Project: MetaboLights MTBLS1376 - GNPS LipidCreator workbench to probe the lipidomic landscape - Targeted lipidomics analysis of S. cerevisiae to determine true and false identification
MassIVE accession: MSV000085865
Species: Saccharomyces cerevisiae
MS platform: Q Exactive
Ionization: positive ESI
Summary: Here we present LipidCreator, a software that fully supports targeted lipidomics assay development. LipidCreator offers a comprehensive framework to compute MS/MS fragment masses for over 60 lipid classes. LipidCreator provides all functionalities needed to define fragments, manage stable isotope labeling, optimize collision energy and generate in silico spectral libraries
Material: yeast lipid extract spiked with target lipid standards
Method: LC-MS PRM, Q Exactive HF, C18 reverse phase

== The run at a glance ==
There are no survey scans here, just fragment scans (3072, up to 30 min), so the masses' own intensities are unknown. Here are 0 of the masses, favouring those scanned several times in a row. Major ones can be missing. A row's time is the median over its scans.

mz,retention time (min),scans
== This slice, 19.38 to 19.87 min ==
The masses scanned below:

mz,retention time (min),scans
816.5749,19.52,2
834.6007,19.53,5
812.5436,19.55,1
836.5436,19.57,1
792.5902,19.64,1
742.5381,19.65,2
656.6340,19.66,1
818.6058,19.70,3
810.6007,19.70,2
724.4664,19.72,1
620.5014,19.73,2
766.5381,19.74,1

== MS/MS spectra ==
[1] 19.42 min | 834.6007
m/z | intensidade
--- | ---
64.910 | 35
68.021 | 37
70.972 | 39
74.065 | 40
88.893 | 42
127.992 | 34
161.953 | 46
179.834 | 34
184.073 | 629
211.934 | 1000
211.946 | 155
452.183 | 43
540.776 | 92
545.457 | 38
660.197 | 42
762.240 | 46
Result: Level 3: PC 40:6 | C48H84NO8P | [M+H]+.
Annotated peaks: 452.183 = C22H31NO7P+

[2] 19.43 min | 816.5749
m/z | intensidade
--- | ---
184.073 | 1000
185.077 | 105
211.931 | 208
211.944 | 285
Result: Likely the lipid PC 36:3;O2 (C44H82NO10P, [M+H]+). Confidence 0.71.

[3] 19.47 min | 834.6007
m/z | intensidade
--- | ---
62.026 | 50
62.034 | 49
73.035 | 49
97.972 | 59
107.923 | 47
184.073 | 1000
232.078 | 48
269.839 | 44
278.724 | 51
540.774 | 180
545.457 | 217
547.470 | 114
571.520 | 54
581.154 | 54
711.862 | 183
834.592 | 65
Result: Lipid: PC 40:6 (C48H84NO8P, [M+H]+).
Annotated peaks: 545.457 = C35H61O4+; 571.520 = C35H72O3P+; 834.592 = C48H85NO8P+ precursor

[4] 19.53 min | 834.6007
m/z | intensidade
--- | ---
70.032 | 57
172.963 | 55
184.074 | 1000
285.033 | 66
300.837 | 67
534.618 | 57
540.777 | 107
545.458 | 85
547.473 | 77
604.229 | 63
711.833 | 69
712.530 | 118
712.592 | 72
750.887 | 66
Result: Fragments are those of a phosphatidylcholine. Mass fits PC 40:6, C48H84NO8P, as [M+H]+.
Annotated peaks: 545.458 = C35H61O4+; 547.473 = C35H63O4+

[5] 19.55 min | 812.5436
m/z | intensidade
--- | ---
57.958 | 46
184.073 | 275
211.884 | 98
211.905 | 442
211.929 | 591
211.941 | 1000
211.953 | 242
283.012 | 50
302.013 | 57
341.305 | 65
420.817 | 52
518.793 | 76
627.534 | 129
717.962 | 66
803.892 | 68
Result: Best ion formula, uncertain: C44H79NO10P+. A better scan would help confirm this. Much of the strong signal is not assigned to this ion.

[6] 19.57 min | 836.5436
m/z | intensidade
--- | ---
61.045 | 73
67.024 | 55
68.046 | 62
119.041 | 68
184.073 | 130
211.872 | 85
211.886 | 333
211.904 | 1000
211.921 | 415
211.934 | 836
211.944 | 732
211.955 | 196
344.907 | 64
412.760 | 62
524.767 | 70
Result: Best ion formula, uncertain: C46H79NO10P+. This spectrum alone may not be enough to confirm it. Much of the strong signal is not assigned to this ion.

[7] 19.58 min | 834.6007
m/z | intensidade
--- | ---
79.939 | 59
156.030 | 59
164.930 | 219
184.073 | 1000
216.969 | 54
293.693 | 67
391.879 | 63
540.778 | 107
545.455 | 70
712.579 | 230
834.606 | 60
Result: Level 3: PC 40:6 | C48H84NO8P | [M+H]+.
Annotated peaks: 156.030 = C6H6NO4+; 712.579 = C45H79NO3P+; 834.606 = C48H85NO8P+ precursor

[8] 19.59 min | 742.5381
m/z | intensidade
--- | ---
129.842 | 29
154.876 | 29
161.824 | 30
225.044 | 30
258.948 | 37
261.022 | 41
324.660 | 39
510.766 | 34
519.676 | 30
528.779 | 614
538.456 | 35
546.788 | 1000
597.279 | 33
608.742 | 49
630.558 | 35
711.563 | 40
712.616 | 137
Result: Best ion formula, uncertain: C41H77NO8P+. A better scan would help confirm this. Much of the strong signal is not assigned to this ion.

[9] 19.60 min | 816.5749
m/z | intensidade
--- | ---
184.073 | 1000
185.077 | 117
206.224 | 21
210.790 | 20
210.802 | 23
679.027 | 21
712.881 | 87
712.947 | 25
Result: A weak lead: PC 36:3;O2, C44H82NO10P, [M+H]+. Confidence 0.64.

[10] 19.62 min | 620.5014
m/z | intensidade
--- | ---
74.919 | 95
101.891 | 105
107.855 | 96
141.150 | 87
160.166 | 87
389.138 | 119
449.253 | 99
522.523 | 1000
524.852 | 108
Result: Likely the lipid CerP 34:0;O2 (C34H70NO6P, [M+H]+). Confidence 0.75.
Annotated peaks: 522.523 = C34H68NO2+ (H3PO4 lost)

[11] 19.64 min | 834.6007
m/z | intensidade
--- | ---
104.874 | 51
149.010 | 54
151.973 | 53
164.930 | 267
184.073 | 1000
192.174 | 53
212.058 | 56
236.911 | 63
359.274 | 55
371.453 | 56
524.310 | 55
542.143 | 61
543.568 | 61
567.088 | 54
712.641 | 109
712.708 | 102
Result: PC 40:6, C48H84NO8P, [M+H]+; phosphatidylcholine by its class-specific fragments.
Annotated peaks: 192.174 = C13H22N+; 359.274 = C27H35+

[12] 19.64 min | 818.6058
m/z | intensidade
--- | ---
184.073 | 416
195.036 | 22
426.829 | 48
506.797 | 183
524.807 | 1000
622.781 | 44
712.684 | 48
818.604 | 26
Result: Best ion formula, uncertain: C48H85NO7P+. This spectrum alone may not be enough to confirm it. Much of the strong signal is not assigned to this ion.

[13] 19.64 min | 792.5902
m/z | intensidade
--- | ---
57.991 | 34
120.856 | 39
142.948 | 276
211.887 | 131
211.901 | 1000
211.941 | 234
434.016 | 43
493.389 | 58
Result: Best ion formula, uncertain: C46H83NO7P+. A better scan would help confirm this. Much of the strong signal is not assigned to this ion.

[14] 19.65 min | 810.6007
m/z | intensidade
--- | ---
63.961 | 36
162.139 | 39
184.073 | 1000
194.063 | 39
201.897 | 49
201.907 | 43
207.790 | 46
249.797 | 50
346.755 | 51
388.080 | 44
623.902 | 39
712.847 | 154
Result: Fragments are those of a phosphatidylcholine. Mass fits PC 38:4, C46H84NO8P, as [M+H]+. Only the total of carbons and double bonds is known.

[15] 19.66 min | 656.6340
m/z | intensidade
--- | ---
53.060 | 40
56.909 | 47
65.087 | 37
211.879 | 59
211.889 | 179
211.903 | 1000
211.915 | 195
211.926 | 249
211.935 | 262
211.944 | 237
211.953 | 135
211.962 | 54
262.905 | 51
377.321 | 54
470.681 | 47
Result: Reads as inorganic or metal-containing ion. Confidence 0.80.

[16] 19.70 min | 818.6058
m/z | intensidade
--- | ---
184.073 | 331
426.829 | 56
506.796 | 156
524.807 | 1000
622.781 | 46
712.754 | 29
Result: Best ion formula, uncertain: C48H85NO7P+. This spectrum alone may not be enough to confirm it. Much of the strong signal is not assigned to this ion.

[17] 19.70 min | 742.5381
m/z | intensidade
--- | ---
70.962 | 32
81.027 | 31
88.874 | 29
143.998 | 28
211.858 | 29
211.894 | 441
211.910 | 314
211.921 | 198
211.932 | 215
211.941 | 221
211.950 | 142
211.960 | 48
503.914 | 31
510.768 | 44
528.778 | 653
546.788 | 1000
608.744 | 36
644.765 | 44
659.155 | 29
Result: Best ion formula, uncertain: C41H77NO8P+. A better scan would help confirm this. Much of the strong signal is not assigned to this ion.

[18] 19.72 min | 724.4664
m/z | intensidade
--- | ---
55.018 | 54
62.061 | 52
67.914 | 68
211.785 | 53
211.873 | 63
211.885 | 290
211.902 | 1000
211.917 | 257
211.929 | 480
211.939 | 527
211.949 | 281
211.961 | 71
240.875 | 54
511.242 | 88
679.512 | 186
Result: By mass alone: 62.061 C2H8NO+, 55.018 C3H3O+. No formula scored well. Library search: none.

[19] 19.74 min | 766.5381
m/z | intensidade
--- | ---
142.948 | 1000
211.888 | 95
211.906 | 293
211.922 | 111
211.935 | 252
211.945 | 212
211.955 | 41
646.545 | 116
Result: Best ion formula, uncertain: C43H77NO8P+. A better scan would help confirm this. Much of the strong signal is not assigned to this ion.

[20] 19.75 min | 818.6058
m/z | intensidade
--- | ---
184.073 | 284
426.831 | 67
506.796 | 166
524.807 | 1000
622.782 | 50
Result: Best ion formula, uncertain: C48H85NO7P+. This spectrum alone may not be enough to confirm it. Much of the strong signal is not assigned to this ion.

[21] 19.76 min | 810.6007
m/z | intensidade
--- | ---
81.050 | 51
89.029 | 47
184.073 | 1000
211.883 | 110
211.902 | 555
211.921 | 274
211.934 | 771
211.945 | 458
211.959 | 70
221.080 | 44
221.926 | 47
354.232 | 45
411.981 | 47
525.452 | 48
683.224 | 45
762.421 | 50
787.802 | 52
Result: [M+H]+ of PC 38:4, C46H84NO8P (rule-based lipid annotation).
Annotated peaks: 221.080 = C12H13O4+; 525.452 = C32H61O5+

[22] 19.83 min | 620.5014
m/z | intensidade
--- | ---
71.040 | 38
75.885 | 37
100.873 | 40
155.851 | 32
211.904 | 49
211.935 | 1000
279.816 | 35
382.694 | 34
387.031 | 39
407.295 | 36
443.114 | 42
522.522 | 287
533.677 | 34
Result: Best ion formula, uncertain: C34H71NO6P+. Much of the strong signal is not assigned to this ion.

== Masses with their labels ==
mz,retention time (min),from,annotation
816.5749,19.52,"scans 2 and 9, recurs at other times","likely PC 36:3;O2, C44H82NO10P [M+H]+ (perhaps background, or a peak's tail)"
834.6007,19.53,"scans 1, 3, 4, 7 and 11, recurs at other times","PC 40:6, C48H84NO8P [M+H]+ (perhaps background, or a peak's tail)"
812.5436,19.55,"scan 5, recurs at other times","tentatively C44H79NO10P+ (the spectrum may be mixed) (perhaps background, or a peak's tail)"
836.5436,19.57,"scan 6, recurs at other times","tentatively C46H79NO10P+ (the spectrum may be mixed) (perhaps background, or a peak's tail)"
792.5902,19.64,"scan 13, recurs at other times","tentatively C46H83NO7P+ (the spectrum may be mixed) (perhaps background, or a peak's tail)"
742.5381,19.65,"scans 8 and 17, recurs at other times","tentatively C41H77NO8P+ (the spectrum may be mixed) (perhaps background, or a peak's tail)"
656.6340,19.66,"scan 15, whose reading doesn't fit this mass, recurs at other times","no label (perhaps background, or a peak's tail)"
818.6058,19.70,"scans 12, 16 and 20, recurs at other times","tentatively C48H85NO7P+ (the spectrum may be mixed) (perhaps background, or a peak's tail)"
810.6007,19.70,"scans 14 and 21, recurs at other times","PC 38:4, C46H84NO8P [M+H]+ (perhaps background, or a peak's tail)"
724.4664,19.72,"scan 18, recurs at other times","no label (perhaps background, or a peak's tail)"
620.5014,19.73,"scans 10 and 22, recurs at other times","likely CerP 34:0;O2, C34H70NO6P [M+H]+ (perhaps background, or a peak's tail)"
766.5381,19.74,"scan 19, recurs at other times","tentatively C43H77NO8P+ (the spectrum may be mixed) (perhaps background, or a peak's tail)"